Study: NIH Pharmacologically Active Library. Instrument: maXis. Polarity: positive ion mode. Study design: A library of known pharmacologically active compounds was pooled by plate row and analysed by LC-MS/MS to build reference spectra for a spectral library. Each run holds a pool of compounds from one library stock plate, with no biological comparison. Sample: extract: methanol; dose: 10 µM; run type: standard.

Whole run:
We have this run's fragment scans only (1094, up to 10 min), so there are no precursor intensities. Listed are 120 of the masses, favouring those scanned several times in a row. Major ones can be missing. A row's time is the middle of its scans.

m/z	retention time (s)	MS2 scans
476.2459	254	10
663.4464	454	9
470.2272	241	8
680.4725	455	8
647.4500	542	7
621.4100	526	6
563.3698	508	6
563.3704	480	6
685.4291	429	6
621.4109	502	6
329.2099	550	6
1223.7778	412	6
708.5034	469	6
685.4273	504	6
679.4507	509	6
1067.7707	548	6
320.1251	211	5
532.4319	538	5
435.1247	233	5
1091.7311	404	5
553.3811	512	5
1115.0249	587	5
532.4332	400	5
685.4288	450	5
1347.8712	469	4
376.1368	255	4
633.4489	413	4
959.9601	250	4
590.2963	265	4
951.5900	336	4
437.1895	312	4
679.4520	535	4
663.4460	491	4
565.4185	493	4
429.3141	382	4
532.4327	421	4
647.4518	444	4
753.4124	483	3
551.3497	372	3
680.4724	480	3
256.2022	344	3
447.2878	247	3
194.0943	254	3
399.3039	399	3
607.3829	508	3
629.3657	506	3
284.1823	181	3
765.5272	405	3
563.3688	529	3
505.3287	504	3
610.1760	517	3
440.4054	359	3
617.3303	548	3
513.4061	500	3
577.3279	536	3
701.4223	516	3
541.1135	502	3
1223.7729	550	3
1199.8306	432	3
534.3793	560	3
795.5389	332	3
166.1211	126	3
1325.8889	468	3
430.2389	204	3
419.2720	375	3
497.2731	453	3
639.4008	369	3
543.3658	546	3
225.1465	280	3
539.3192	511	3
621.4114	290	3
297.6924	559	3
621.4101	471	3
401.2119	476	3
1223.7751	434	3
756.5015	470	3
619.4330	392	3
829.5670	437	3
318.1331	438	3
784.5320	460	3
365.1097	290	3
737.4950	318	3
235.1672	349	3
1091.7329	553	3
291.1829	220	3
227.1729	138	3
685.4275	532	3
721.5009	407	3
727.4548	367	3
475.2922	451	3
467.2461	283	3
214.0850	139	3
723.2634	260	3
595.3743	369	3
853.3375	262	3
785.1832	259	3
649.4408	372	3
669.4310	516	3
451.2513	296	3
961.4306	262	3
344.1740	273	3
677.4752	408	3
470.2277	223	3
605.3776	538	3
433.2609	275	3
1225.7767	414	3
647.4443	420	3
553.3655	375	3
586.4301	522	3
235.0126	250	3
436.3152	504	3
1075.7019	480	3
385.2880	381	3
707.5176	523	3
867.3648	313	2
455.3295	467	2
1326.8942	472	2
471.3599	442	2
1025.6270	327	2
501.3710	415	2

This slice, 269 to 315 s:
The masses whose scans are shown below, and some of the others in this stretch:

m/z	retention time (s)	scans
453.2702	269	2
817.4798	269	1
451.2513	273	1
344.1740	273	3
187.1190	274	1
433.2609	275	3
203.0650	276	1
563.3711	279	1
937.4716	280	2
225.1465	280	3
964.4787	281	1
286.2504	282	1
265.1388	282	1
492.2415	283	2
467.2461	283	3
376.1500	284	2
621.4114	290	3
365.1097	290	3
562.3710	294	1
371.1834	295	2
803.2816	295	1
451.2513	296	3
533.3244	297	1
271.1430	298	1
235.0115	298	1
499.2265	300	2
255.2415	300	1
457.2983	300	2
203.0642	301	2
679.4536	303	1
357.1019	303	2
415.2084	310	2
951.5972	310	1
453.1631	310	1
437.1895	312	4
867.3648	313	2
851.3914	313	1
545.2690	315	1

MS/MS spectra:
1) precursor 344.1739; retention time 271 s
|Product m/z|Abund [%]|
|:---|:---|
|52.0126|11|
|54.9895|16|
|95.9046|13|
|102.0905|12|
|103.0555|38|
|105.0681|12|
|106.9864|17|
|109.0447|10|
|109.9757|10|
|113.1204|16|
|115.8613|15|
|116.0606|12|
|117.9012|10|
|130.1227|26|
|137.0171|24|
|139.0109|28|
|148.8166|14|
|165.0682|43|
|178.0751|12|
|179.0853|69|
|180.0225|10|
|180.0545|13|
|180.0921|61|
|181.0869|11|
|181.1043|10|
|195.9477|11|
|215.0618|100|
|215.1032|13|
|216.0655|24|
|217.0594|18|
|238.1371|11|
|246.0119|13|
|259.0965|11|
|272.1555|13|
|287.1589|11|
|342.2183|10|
Tentatively Clemastine, CN1CCCC1CCOC(C)(c1ccccc1)c1ccc(Cl)cc1 (C21H26ClNO, [M+H]+).
Fragment ions: 238.1371: C14H21ClN+; 215.0618: C14H12Cl+; 180.0225: C9H7ClNO+; 179.0853: C14H11+; 165.0682: C13H9+; 130.1227: C7H16NO+; 105.0681: C8H9+; 103.0555: C8H7+; 102.0905: C5H12NO+
Structure candidates for C21H26ClNO [M+H]+, most likely first: Clemastine, CN1CCCC1CCOC(C)(c1ccccc1)c1ccc(Cl)cc1 56%; something else 44%

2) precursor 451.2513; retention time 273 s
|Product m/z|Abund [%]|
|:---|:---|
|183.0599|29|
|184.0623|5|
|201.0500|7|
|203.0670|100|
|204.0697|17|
Ion formula C28H33F2N2O+; adduct and structure open.
Fragment ions: 203.0670: C13H9F2+; 201.0500: C13H7F2+

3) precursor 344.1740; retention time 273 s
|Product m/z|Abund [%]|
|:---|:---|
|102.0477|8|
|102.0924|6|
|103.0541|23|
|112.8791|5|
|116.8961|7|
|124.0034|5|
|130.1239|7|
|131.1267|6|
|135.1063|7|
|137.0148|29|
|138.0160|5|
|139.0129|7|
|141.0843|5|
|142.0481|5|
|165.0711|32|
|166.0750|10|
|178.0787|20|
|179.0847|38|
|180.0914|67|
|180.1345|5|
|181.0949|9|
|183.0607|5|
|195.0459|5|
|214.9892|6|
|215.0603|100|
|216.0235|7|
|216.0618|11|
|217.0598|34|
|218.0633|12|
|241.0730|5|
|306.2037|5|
Ion formula C21H27ClNO+; adduct and structure open.
Fragment ions: 215.0603: C14H12Cl+; 179.0847: C14H11+; 165.0711: C13H9+; 137.0148: C8H6Cl+; 130.1239: C7H16NO+; 103.0541: C8H7+; 102.0924: C5H12NO+

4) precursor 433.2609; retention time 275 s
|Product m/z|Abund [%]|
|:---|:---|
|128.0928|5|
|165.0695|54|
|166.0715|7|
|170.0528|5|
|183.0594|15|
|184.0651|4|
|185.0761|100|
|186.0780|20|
Tentatively Fc1ccc(C(OCCN2CCN(CCCc3ccccc3)CC2)c2ccccc2)cc1 (C28H33FN2O, [M+H]+).
Fragment ions: 185.0761: C13H10F+; 183.0594: C13H8F+
Structure candidates for C28H33FN2O [M+H]+, most likely first: Fc1ccc(C(OCCN2CCN(CCCc3ccccc3)CC2)c2ccccc2)cc1 67%; something else 33%

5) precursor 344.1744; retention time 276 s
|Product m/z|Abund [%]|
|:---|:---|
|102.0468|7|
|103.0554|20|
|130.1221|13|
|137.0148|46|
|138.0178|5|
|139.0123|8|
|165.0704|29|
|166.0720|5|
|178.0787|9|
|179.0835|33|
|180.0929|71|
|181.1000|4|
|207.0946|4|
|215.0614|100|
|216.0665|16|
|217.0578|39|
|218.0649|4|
Clemastine, CN1CCCC1CCOC(C)(c1ccccc1)c1ccc(Cl)cc1 or a close isomer (C21H26ClNO, [M+H]+). Likely class: Benzene and substituted derivatives.
Fragment ions: 215.0614: C14H12Cl+; 207.0946: C13H16Cl+; 181.1000: C14H13+; 179.0835: C14H11+; 165.0704: C13H9+; 137.0148: C8H6Cl+; 130.1221: C7H16NO+; 103.0554: C8H7+
Structure candidates for C21H26ClNO [M+H]+, most likely first: Clemastine, CN1CCCC1CCOC(C)(c1ccccc1)c1ccc(Cl)cc1 29%; something else 71%

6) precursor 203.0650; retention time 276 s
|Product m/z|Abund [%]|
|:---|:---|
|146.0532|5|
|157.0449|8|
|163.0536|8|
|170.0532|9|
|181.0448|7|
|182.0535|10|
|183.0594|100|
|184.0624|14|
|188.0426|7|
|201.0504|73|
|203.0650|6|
Tentative composition C13H9F2+. May be an in-source fragment.
Fragment ions: 203.0650: C13H9F2+ (precursor); 183.0594: C13H8F+; 157.0449: C11H6F+

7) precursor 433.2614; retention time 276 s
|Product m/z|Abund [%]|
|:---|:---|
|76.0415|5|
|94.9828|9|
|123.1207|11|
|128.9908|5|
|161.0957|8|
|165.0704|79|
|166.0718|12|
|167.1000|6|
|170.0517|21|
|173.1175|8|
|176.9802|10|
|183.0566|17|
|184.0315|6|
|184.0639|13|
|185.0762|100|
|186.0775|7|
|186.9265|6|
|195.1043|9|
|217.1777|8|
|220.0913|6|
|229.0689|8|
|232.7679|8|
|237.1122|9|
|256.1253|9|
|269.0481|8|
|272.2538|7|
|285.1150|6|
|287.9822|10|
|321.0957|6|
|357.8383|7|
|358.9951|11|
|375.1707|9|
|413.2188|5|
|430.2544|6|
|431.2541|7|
Likely Fc1ccc(C(OCCN2CCN(CCCc3ccccc3)CC2)c2ccccc2)cc1 (C28H33FN2O, [M+H]+).
Fragment ions: 185.0762: C13H10F+; 183.0566: C11H7N2O+; 161.0957: C11H13O+
Structure candidates for C28H33FN2O [M+H]+, most likely first: Fc1ccc(C(OCCN2CCN(CCCc3ccccc3)CC2)c2ccccc2)cc1 76%; something else 24%

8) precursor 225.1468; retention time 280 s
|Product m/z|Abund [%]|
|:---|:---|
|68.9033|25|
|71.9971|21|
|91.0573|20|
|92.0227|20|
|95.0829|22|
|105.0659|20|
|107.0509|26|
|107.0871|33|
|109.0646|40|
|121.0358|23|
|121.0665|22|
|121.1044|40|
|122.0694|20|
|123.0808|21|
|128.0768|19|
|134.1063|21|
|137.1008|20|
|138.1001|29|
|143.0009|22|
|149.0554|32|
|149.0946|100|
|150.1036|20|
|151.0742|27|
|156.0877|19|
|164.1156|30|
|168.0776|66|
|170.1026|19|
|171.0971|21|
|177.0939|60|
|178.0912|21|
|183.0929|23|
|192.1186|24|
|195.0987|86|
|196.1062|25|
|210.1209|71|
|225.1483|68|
Tentative composition C13H21O3+. This scan alone may not settle the call. Much of the strong signal is not assigned to this ion.

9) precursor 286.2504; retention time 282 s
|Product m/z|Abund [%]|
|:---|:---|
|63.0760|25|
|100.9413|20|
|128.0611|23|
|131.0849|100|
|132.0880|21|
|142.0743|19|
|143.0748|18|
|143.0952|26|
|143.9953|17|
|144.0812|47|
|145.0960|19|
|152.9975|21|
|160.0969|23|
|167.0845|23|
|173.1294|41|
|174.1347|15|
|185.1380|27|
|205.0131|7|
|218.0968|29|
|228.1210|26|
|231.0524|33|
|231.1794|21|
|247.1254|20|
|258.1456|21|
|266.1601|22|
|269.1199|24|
Tentatively Dehydroabietylamine, CC(C)c1ccc2c(c1)CCC1C(C)(CN)CCCC21C (C20H31N, [M+H]+). Much of the strong signal is not assigned to this ion.

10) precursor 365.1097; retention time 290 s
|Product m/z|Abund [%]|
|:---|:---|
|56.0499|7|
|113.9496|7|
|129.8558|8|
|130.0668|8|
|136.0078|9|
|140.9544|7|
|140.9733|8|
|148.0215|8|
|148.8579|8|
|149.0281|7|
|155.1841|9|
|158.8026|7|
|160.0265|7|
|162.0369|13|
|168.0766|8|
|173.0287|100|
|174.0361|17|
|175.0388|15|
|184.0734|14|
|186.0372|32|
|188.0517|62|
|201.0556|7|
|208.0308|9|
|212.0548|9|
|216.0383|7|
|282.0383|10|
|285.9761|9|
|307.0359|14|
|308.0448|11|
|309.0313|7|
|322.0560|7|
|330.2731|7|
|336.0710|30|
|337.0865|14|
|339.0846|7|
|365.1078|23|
[M]+ of C21H21N2S2; a weak lead is alazanine, CCN1C(=CC=Cc2sc3ccccc3[n+]2CC)Sc2ccccc21 or something close to it.
Fragment ions: 307.0359: C17H11N2S2+; 282.0383: C16H12NS2+; 188.0517: C11H10NS+; 186.0372: C11H8NS+; 174.0361: C10H8NS+; 162.0369: C9H8NS+; 148.0215: C8H6NS+; 130.0668: C6H12NS+; 56.0499: C3H6N+
Structure candidates for C21H21N2S2 [M]+, most likely first: alazanine, CCN1C(=CC=Cc2sc3ccccc3[n+]2CC)Sc2ccccc21 10%; something else 90%

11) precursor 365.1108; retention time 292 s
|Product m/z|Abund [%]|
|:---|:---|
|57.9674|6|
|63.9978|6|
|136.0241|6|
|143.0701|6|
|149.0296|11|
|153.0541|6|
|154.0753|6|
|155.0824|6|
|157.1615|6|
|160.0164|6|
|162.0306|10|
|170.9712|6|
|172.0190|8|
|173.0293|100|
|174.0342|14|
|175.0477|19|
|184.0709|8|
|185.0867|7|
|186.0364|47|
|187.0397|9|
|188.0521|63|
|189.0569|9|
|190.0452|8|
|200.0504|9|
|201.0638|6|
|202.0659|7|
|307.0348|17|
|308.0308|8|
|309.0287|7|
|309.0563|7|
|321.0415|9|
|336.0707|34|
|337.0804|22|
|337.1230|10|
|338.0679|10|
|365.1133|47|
C21H21N2S2+; most likely C21H21N2S2 as [M]+. No structure assigned. Likely class: Benzothiazoles.
Fragment ions: 365.1133: C21H21N2S2+ (precursor); 337.0804: C19H17N2S2+; 307.0348: C17H11N2S2+; 188.0521: C11H10NS+; 186.0364: C11H8NS+; 136.0241: C4H10NS2+
Structure candidates for C21H21N2S2 [M]+, most likely first: alazanine, CCN1C(=CC=Cc2sc3ccccc3[n+]2CC)Sc2ccccc21 23%; something else 77%

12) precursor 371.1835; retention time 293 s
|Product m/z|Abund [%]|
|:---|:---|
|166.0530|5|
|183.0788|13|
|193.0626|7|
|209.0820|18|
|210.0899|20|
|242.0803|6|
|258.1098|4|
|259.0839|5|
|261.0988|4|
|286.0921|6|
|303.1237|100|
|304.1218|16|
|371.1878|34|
[M+H]+ of C23H22N4O; a weak lead is Nc1ncnc2c1c(-c1ccc(Oc3ccccc3)cc1)cn2C1CCCC1 or something close to it.
Fragment ions: 371.1878: C23H23N4O+ (precursor); 303.1237: C18H15N4O+; 261.0988: C17H13N2O+; 259.0839: C17H11N2O+; 210.0899: C14H12NO+; 209.0820: C12H9N4+; 183.0788: C13H11O+
Structure candidates for C23H22N4O [M+H]+, most likely first: Nc1ncnc2c1c(-c1ccc(Oc3ccccc3)cc1)cn2C1CCCC1 33%; something else 67%

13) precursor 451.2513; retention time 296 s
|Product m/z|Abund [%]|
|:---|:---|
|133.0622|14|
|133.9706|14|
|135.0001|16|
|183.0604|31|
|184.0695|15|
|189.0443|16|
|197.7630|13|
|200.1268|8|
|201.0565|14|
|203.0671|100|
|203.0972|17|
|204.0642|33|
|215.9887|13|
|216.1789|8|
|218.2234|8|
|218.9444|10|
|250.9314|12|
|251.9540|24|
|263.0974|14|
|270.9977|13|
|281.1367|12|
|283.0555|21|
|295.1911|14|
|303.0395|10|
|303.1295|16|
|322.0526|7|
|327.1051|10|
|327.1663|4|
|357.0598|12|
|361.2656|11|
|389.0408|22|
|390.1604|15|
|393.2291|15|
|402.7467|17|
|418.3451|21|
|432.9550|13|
Tentatively Vanoxerine, Fc1ccc(C(OCCN2CCN(CCCc3ccccc3)CC2)c2ccc(F)cc2)cc1 (C28H32F2N2O, [M+H]+).

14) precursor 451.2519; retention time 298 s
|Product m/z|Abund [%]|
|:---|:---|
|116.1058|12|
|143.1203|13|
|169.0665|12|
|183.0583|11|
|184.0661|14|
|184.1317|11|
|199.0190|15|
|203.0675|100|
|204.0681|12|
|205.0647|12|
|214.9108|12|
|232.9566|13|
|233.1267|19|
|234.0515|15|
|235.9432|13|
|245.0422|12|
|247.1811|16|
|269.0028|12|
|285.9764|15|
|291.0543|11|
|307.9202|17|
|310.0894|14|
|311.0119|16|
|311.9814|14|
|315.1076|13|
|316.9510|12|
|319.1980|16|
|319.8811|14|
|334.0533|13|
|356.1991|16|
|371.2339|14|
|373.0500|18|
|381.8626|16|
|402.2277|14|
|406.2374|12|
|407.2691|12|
Tentatively Vanoxerine, Fc1ccc(C(OCCN2CCN(CCCc3ccccc3)CC2)c2ccc(F)cc2)cc1 (C28H32F2N2O, [M+H]+). Much of the strong signal is not assigned to this ion.

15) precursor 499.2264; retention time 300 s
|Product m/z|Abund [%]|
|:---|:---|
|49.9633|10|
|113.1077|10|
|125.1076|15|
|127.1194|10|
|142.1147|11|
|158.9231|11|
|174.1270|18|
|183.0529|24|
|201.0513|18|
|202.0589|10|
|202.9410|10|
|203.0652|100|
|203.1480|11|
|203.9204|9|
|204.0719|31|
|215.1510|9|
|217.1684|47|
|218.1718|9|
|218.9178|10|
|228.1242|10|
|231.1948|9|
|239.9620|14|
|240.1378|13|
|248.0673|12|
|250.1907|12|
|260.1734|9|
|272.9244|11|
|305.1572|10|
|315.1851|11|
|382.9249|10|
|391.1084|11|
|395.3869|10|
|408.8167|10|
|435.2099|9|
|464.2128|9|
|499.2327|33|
Likely JJC8-088, O=S(CCN1CCN(CC(O)Cc2ccccc2)CC1)C(c1ccc(F)cc1)c1ccc(F)cc1 (C28H32F2N2O2S, [M+H]+).
Fragment ions: 305.1572: C18H25O2S+; 228.1242: C9H20F2NOS+; 183.0529: C11H7N2O+; 125.1076: C7H13N2+; 113.1077: C6H13N2+

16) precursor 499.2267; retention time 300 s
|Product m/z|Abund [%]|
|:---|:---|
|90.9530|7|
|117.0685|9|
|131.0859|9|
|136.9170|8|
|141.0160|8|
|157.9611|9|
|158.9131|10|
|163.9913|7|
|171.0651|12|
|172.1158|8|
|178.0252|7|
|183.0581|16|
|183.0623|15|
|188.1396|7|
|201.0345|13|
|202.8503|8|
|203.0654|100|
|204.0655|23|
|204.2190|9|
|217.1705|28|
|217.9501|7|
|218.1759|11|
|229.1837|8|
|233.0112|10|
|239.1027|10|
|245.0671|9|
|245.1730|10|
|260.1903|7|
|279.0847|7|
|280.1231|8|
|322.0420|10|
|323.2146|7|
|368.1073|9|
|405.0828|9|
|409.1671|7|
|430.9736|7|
Likely JJC8-088, O=S(CCN1CCN(CC(O)Cc2ccccc2)CC1)C(c1ccc(F)cc1)c1ccc(F)cc1 (C28H32F2N2O2S, [M+H]+).
Fragment ions: 368.1073: C21H19FNO2S+; 204.0655: C9H12F2NS+; 172.1158: C9H18NS+; 117.0685: C9H9+
Structure candidates for C28H32F2N2O2S [M+H]+, most likely first: JJC8-088, O=S(CCN1CCN(CC(O)Cc2ccccc2)CC1)C(c1ccc(F)cc1)c1ccc(F)cc1 71%; something else 29%

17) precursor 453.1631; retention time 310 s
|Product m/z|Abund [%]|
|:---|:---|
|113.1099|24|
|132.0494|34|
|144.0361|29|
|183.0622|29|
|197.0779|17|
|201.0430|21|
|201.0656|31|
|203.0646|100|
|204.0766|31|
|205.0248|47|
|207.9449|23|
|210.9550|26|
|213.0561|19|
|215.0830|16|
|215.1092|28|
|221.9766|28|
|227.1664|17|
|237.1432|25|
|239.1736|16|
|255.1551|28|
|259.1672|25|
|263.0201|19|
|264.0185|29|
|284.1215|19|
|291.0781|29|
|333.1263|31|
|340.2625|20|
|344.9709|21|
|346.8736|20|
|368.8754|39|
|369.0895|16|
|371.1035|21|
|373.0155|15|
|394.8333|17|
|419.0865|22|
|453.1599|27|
Tentative composition C22H31KNaO6+. This ion alone may not settle the call.

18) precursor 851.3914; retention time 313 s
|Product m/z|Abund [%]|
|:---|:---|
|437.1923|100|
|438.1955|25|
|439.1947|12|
Tentative composition C48H60NaO12+.

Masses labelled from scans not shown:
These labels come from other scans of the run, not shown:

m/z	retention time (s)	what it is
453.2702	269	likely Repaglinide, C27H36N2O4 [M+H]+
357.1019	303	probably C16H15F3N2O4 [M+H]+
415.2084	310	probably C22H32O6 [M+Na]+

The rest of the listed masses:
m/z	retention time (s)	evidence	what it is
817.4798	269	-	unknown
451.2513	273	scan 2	C28H33F2N2O+
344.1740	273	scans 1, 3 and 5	Clemastine or an isomer, C21H26ClNO [M+H]+
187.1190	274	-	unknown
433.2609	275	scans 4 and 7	likely Fc1ccc(C(OCCN2CCN(CCCc3ccccc3)CC2)c2ccccc2)cc1, C28H33FN2O [M+H]+
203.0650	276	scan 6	tentatively C13H9F2+
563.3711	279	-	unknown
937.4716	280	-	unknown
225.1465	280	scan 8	tentatively C13H21O3+ (the spectrum may be mixed)
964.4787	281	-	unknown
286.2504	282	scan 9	tentatively Dehydroabietylamine, C20H31N [M+H]+ (the spectrum may be mixed)
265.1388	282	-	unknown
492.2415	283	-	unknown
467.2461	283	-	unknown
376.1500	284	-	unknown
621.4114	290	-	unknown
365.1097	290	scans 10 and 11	tentatively alazanine or an isomer, C21H21N2S2 [M]+
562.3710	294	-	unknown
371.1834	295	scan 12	tentatively Nc1ncnc2c1c(-c1ccc(Oc3ccccc3)cc1)cn2C1CCCC1 or an isomer, C23H22N4O [M+H]+
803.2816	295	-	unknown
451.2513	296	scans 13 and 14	tentatively Vanoxerine, C28H32F2N2O [M+H]+
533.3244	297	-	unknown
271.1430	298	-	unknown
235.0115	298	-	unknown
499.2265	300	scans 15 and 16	likely JJC8-088, C28H32F2N2O2S [M+H]+
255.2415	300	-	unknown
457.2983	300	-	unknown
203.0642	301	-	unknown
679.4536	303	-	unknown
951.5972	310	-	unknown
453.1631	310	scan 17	tentatively C22H31KNaO6+
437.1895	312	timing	probably [M+2Na-H]+ of the molecule that gives 415.2084 (C22H32O6)
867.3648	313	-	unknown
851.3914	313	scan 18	tentatively C48H60NaO12+
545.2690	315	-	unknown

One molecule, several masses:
- At 310 s, 2 masses probably come from one molecule, C22H32O6: 415.2084 [M+Na]+ and 437.1895 [M+2Na-H]+.